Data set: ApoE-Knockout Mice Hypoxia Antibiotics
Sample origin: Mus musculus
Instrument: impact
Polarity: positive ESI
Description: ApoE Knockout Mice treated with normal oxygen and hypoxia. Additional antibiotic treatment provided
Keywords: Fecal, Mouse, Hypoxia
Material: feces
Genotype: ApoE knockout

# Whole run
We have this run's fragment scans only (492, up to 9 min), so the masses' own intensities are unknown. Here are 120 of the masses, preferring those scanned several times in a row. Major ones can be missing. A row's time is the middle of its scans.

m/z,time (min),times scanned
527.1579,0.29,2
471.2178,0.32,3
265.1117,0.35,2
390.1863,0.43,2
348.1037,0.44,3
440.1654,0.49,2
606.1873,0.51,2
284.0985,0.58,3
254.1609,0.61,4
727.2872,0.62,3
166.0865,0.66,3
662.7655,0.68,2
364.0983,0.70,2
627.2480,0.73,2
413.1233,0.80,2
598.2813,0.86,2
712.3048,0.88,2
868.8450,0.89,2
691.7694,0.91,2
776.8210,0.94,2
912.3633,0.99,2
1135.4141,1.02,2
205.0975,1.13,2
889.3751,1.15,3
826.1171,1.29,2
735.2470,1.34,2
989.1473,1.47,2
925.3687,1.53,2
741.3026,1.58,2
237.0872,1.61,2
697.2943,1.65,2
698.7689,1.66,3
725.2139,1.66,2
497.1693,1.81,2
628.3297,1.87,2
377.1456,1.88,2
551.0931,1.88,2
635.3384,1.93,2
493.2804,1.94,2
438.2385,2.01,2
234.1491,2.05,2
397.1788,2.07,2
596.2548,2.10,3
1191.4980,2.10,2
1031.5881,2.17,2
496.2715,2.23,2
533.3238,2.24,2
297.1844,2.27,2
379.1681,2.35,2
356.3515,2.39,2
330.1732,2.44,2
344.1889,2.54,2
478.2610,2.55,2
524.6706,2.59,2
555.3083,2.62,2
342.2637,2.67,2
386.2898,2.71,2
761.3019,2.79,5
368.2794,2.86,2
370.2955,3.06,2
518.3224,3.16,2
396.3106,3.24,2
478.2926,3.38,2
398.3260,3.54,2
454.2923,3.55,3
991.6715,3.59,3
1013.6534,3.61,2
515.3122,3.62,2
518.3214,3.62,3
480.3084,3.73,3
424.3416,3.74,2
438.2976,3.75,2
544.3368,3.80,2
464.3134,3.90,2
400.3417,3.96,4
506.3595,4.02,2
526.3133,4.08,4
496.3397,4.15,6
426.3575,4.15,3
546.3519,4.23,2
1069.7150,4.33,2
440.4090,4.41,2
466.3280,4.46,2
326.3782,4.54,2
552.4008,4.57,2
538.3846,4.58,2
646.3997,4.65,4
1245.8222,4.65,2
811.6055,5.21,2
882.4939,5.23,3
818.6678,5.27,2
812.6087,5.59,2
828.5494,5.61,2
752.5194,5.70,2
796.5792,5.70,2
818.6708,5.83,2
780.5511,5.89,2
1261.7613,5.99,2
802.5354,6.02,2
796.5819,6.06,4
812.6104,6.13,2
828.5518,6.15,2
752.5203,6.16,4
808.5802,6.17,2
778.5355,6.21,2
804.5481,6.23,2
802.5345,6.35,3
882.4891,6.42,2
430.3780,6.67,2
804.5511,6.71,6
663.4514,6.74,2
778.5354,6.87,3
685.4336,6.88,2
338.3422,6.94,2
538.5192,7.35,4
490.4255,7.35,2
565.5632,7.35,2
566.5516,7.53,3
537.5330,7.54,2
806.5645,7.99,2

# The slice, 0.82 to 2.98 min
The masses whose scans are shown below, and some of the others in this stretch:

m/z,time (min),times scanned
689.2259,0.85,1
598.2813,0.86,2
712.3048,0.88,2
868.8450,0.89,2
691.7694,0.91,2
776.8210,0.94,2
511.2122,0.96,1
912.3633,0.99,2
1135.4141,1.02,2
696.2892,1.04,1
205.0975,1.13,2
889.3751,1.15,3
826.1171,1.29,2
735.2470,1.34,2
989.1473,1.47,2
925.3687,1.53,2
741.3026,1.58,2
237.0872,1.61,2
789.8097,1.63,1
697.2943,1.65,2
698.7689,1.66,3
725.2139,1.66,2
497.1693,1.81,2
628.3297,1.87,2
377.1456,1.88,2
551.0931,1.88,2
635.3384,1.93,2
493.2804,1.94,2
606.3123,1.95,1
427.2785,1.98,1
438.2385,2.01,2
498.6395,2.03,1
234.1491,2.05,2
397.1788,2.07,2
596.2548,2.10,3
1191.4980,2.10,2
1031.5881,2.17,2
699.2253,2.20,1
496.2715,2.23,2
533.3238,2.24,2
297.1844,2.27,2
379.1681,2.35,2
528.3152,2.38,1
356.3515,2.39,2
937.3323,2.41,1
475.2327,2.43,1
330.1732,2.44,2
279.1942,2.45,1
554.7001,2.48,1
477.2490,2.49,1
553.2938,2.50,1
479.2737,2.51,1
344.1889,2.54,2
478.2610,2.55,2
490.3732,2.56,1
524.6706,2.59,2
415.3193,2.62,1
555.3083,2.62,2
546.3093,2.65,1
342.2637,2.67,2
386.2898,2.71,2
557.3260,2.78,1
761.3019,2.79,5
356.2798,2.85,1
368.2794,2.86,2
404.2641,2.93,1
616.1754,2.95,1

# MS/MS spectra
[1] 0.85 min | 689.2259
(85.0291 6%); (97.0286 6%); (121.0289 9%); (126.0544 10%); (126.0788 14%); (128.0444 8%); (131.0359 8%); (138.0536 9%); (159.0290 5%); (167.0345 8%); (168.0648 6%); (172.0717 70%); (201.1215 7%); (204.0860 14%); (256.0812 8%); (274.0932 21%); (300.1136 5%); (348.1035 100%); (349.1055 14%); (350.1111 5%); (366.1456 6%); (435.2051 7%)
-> Ion C25H41N2O20+, likely [M+H]+ of C25H40N2O20; structure open. Confidence 0.73. Class: Organooxygen compounds. A better scan would help confirm this.
Fragment ions: 85.0291: C4H5O2+; 97.0286: C5H5O2+; 121.0289: C7H5O2+; 126.0544: C6H8NO2+; 159.0290: C6H7O5+; 167.0345: C8H7O4+; 168.0648: C8H10NO3+; 204.0860: C8H14NO5+; 256.0812: C11H14NO6+; 274.0932: C11H16NO7+; 435.2051: C16H35O13+

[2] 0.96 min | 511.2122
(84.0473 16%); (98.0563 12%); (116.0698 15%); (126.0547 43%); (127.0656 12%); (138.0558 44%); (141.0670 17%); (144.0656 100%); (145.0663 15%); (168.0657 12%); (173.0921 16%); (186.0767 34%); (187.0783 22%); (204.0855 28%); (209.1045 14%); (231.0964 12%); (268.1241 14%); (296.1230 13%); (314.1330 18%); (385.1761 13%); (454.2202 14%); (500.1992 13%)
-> Small ions: 168.0657 C8H10NO3+, 144.0656 C6H10NO3+, 116.0698 C5H10NO2+. No formula scored well. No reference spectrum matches.

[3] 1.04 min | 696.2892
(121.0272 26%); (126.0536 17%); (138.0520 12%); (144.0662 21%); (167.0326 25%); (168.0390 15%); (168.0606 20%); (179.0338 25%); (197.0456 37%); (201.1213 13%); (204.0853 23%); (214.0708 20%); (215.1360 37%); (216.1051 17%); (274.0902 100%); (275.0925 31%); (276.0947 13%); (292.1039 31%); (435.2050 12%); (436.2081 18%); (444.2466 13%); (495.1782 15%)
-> Small ions: 168.0390 C6H6N3O3+, 144.0662 C6H10NO3+. No formula scored well. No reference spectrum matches.

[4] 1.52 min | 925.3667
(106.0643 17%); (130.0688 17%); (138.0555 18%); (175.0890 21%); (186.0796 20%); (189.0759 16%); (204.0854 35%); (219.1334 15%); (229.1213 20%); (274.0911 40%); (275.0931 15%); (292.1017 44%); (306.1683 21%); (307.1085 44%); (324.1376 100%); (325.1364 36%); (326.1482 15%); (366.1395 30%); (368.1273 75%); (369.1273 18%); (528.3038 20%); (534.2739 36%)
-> Small ions: 138.0555 C7H8NO2+, 106.0643 C7H8N+. No formula scored well. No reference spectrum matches.

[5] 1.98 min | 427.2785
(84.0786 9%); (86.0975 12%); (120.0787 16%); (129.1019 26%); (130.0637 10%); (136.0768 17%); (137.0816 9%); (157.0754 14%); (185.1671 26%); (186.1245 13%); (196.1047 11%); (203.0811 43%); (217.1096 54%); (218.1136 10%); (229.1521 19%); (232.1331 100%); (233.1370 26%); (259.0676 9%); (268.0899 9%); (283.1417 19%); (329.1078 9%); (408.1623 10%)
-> Small ions: 157.0754 C10H9N2+. Tentative formulas, best first: C22H39N2O6+, score 0.09. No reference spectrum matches.

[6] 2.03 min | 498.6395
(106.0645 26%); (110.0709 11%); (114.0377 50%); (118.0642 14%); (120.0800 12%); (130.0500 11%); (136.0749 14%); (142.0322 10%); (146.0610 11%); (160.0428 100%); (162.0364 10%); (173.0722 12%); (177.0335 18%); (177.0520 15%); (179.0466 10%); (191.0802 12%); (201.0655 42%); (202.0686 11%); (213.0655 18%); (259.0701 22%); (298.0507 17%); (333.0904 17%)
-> Small ions: 130.0500 C5H8NO3+, 120.0800 C8H10N+, 118.0642 C8H8N+, 110.0709 C5H8N3+, 106.0645 C7H8N+. No formula scored well. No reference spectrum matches.

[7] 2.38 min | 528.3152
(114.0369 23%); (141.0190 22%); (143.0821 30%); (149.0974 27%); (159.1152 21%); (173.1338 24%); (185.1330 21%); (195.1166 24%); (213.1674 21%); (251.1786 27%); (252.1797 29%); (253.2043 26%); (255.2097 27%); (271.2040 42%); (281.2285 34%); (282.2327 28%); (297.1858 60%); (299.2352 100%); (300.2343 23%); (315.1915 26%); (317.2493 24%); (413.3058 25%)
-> Ion formula probably C27H46NO9+. A better scan would help confirm this.

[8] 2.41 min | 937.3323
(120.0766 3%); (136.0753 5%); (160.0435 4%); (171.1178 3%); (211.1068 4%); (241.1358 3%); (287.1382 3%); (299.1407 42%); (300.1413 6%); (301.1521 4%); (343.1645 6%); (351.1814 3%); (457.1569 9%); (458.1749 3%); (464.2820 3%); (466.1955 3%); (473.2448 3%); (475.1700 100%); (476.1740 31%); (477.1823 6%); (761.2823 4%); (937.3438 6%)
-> [M+H]+ of C45H52N4O18; a weak lead is Bilirubin diglucuronide, C=CC1=C(C)C(=Cc2[nH]c(Cc3[nH]c(C=C4NC(=O)C(C)=C4C=C)c(C)c3CCC(=O)OC3OC(C(=O)O)C(O)C(O)C3O)c(CCC(=O)OC3OC(C(=O)O)C(O)C(O)C3O)c2C)NC1=O or something close to it. Confidence 0.52. Class: Tetrapyrroles and derivatives.
Possible structures for C45H52N4O18 [M+H]+ (probability): Bilirubin diglucuronide, C=CC1=C(C)C(=Cc2[nH]c(Cc3[nH]c(C=C4NC(=O)C(C)=C4C=C)c(C)c3CCC(=O)OC3OC(C(=O)O)C(O)C(O)C3O)c(CCC(=O)OC3OC(C(=O)O)C(O)C(O)C3O)c2C)NC1=O, p=30%; C=CC1=C(C)C(OC(=O)C2OC(O)C(O)C(O)C2O)=NC1=Cc1[nH]c(Cc2[nH]c(C=C3N=C(OC(=O)C4OC(O)C(O)C(O)C4O)C(C=C)=C3C)c(C)c2CCC(=O)O)c(CCC(=O)O)c1C, p=4%; other, p=66%
Fragment ions: 136.0753: C8H10NO+; 343.1645: C19H23N2O4+; 937.3438: precursor

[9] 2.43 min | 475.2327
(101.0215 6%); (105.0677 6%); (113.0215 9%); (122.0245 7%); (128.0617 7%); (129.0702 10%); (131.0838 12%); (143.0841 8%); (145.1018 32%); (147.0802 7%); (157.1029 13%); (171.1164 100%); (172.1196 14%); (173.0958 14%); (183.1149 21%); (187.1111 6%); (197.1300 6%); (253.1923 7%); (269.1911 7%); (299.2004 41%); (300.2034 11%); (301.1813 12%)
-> Ion C26H35O8+, likely [M+H]+ of C26H34O8; structure open. Confidence 0.88.
Fragment ions: 129.0702: C10H9+; 145.1018: C11H13+; 147.0802: C10H11O+; 171.1164: C13H15+; 173.0958: C12H13O+; 187.1111: C13H15O+; 269.1911: C19H25O+; 299.2004: C20H27O2+ (loss of C6H8O6); 301.1813: C19H25O3+ (loss of C7H10O5)

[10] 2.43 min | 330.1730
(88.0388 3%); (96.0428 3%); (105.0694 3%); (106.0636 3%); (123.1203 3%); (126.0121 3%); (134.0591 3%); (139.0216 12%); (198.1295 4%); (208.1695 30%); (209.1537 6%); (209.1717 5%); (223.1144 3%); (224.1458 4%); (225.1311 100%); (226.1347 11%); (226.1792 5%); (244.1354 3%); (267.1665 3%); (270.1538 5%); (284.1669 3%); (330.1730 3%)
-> Ion formula probably C16H28NO4S+. A better scan would help confirm this. Confidence 0.75.
Fragment ions: 139.0216: C7H7OS+ (loss of C9H21NO3); 198.1295: C11H20NS+ (loss of C5H8O4); 208.1695: C13H22NO+ (loss of C3H6O3S); 209.1537: C13H21O2+ (loss of C3H7NO2S); 225.1311: C13H21OS+ (loss of C3H7NO3); 226.1792: C13H24NO2+ (loss of C3H4O2S); 330.1730: precursor

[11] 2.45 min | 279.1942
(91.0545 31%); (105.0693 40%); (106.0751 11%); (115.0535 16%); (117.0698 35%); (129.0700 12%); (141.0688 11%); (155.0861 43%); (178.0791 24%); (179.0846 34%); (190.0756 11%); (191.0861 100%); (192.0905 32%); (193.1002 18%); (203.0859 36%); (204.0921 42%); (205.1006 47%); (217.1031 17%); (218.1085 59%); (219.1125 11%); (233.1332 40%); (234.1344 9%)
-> Small ions: 117.0698 C9H9+, 105.0693 C8H9+, 91.0545 C7H7+. No formula scored well. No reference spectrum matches.

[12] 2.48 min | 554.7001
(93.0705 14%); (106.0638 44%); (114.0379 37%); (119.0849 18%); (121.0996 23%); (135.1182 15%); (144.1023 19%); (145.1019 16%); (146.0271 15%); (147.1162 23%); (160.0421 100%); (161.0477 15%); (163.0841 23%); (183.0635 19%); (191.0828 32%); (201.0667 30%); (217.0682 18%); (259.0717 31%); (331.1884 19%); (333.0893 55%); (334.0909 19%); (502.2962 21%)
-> Small ions: 147.1162 C11H15+, 145.1019 C11H13+, 144.1023 C7H14NO2+, 119.0849 C9H11+, 93.0705 C7H9+. No formula scored well. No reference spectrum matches.

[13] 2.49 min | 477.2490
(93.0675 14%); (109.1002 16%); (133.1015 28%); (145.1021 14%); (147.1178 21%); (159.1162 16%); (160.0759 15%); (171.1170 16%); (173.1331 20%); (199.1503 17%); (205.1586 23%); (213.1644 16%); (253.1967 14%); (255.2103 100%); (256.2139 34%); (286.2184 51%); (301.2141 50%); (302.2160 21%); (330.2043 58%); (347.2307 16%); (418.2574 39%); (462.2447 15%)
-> Ion formula C26H37O8+; adduct and structure open. A better scan would help confirm this.

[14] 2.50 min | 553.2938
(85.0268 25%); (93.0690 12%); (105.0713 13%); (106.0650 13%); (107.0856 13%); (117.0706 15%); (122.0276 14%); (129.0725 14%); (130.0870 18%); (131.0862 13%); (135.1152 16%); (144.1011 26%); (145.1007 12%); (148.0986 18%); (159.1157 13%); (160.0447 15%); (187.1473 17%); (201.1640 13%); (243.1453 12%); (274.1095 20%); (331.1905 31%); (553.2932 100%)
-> Small ions: 145.1007 C11H13+, 131.0862 C10H11+, 130.0870 C6H12NO2+, 117.0706 C9H9+, 107.0856 C8H11+, 106.0650 C7H8N+, 93.0690 C7H9+. No formula scored well. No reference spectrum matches.

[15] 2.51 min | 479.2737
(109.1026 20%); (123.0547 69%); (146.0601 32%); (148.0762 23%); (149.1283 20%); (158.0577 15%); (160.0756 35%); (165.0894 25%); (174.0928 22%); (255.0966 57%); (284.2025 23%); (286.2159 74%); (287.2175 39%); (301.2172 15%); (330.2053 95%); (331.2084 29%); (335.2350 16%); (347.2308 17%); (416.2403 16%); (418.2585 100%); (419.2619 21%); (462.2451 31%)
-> Ion formula probably C25H39N2O7+. Confidence 0.51.
Fragment ions: 123.0547: C6H7N2O+; 146.0601: C9H8NO+; 148.0762: C9H10NO+; 149.1283: C6H17N2O2+; 160.0756: C10H10NO+; 255.0966: C11H15N2O5+; 286.2159: C19H28NO+ (loss of C6H11NO6); 301.2172: C20H29O2+ (loss of C5H10N2O5); 330.2053: C20H28NO3+ (loss of C5H11NO4); 335.2350: C24H31O+; 347.2308: C20H31N2O3+ (loss of C5H8O4); 416.2403: C24H34NO5+ (loss of CH5NO2); 418.2585: C24H36NO5+ (loss of CH3NO2); 462.2451: C25H36NO7+ (loss of NH3)

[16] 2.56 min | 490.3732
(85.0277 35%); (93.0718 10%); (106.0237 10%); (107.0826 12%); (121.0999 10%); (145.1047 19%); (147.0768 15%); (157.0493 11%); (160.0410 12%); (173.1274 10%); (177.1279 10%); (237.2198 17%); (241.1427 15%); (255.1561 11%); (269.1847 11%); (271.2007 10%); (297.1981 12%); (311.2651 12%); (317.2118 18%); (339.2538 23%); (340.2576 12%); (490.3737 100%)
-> Ion formula probably C26H52NO7+. A better scan would help confirm this.

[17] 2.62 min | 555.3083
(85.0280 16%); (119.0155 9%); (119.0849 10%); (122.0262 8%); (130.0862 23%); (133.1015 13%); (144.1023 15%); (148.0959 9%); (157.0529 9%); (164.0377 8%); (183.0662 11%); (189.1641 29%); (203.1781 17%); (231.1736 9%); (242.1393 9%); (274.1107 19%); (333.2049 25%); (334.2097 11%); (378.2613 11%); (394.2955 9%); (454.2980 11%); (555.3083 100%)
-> Ion formula probably C28H47N2O7S+. A better scan would help confirm this. Confidence 0.78.
Fragment ions: 85.0280: C4H5O2+; 119.0155: C4H7O2S+; 119.0849: C9H11+; 122.0262: C3H8NO2S+; 130.0862: C6H12NO2+; 133.1015: C10H13+; 144.1023: C7H14NO2+; 148.0959: C6H14NO3+; 157.0529: C10H7NO+•; 164.0377: C5H10NO3S+; 189.1641: C14H21+; 203.1781: C15H23+; 231.1736: C16H23O+; 242.1393: C12H20NO4+; 274.1107: C12H20NO4S+; 333.2049: C20H29O4+; 454.2980: C25H44NO4S+ (loss of C3H3NO3); 555.3083: precursor

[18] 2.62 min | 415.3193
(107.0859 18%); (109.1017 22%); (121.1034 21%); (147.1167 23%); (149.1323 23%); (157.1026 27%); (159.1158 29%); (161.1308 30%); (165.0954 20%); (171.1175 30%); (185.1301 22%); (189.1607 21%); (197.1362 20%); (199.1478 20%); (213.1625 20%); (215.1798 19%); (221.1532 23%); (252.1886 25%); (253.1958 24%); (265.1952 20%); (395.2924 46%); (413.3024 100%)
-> Ion formula C27H43O3+; adduct and structure open.

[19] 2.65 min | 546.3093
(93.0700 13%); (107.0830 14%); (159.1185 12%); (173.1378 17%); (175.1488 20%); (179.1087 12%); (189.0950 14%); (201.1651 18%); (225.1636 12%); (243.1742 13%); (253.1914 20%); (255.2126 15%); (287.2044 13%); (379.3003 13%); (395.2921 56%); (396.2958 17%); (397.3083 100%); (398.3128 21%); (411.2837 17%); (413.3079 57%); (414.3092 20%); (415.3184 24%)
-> Ion formula C27H48NO8S+; adduct and structure open. Another ion of the same compound would help confirm this.

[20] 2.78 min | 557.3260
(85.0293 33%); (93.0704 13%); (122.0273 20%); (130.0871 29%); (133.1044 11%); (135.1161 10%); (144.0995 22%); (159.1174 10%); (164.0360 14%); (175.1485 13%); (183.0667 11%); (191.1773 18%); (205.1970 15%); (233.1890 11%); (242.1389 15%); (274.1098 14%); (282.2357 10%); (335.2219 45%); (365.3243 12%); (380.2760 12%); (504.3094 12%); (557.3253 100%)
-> Small ions: 159.1174 C12H15+, 135.1161 C10H15+, 93.0704 C7H9+, 85.0293 C4H5O2+. No formula scored well. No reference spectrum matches.

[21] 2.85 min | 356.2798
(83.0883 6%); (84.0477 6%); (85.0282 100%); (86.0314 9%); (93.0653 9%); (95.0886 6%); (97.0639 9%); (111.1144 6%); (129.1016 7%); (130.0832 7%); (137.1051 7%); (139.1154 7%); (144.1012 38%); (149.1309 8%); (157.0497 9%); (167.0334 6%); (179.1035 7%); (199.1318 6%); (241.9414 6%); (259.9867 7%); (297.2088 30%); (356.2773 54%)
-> Ion C20H38NO4+, likely [M+H]+ of C20H37NO4; structure open. Confidence 0.78.
Fragment ions: 85.0282: C4H5O2+; 97.0639: C6H9O+; 144.1012: C7H14NO2+; 157.0497: C7H9O4+ (loss of C13H29N); 199.1318: C11H19O3+ (loss of C9H19NO); 356.2773: precursor

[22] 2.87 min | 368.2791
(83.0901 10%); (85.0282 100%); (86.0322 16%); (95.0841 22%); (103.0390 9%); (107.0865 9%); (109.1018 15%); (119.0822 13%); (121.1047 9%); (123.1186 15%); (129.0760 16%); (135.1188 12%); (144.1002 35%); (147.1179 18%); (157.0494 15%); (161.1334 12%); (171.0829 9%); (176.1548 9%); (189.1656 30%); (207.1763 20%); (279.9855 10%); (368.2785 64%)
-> Ion formula C21H38NO4+; adduct and structure open.

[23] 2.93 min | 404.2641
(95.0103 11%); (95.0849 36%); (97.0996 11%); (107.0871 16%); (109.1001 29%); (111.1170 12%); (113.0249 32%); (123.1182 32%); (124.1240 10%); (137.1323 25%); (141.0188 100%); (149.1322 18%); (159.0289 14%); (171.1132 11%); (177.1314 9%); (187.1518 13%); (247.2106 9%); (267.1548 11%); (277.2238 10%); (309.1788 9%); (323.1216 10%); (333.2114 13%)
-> Ion formula probably C20H38NO7+. Confidence 0.80.
Fragment ions: 95.0849: C7H11+; 109.1001: C8H13+; 111.1170: C8H15+; 137.1323: C10H17+; 141.0188: C6H5O4+; 149.1322: C11H17+; 159.0289: C6H7O5+

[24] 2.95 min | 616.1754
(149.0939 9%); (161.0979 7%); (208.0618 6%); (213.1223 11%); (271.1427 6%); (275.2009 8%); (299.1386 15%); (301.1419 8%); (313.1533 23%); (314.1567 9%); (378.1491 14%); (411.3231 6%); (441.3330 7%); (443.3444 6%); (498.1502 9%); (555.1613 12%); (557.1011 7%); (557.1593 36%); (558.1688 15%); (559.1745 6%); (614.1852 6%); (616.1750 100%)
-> Neutral losses: C3H9N to 557.1011. No formula scored well. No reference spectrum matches.

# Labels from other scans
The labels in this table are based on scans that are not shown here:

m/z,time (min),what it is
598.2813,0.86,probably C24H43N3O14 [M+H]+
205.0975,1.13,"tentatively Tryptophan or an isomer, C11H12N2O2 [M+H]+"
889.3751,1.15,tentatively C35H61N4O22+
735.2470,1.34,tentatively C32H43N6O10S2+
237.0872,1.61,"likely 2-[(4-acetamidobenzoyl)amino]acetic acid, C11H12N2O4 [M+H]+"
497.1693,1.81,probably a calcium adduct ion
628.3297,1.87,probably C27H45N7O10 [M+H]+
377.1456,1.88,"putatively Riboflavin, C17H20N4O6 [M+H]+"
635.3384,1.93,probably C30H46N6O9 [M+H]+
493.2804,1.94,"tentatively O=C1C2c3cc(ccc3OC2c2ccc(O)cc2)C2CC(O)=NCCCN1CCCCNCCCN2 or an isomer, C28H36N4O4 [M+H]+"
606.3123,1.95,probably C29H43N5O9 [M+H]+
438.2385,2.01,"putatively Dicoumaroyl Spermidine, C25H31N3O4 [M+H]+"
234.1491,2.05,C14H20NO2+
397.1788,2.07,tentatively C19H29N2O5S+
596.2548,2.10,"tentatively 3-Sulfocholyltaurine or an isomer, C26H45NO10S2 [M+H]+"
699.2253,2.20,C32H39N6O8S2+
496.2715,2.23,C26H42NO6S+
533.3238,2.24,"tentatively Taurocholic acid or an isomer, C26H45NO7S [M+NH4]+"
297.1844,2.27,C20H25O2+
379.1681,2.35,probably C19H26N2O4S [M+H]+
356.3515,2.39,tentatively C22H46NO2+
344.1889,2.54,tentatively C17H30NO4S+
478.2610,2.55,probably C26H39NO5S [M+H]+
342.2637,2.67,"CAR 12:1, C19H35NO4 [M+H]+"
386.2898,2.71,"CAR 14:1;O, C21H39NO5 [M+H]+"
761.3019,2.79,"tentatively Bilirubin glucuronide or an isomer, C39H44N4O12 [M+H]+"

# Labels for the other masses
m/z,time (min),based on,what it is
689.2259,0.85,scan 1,probably C25H40N2O20 [M+H]+
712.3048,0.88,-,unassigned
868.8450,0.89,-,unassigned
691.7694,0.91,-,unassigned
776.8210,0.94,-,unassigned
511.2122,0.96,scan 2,unassigned
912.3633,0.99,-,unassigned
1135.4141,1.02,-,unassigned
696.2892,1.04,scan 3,unassigned
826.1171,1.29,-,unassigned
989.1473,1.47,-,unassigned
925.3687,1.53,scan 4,unassigned
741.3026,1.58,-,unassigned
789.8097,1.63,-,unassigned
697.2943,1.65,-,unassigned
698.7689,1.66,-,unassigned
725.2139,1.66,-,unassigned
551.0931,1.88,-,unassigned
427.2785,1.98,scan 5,unassigned
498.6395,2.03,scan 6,unassigned
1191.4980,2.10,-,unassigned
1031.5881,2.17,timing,probably [2M+H]+ of the molecule that gives 533.3238 (tentatively Taurocholic acid or an isomer)
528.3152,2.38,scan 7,tentatively C27H46NO9+
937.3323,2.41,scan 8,"tentatively Bilirubin diglucuronide or an isomer, C45H52N4O18 [M+H]+"
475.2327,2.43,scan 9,probably C26H34O8 [M+H]+
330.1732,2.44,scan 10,tentatively C16H28NO4S+
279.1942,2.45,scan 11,unassigned
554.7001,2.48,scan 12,unassigned
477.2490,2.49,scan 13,probably C26H37O8+
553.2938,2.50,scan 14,unassigned
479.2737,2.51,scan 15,tentatively C25H39N2O7+
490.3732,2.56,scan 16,tentatively C26H52NO7+
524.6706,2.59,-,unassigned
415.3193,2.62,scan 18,probably C27H43O3+
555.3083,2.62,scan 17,tentatively C28H47N2O7S+
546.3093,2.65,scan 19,probably C27H48NO8S+
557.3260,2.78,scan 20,unassigned
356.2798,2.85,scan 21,probably C20H37NO4 [M+H]+
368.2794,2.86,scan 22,probably C21H38NO4+
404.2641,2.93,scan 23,tentatively C20H38NO7+
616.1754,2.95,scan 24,unassigned

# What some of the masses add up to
- At 2.24 min, 2 masses probably come from one molecule, tentatively Taurocholic acid or an isomer (C26H45NO7S): 533.3238 [M+NH4]+ and 1031.5881 [2M+H]+.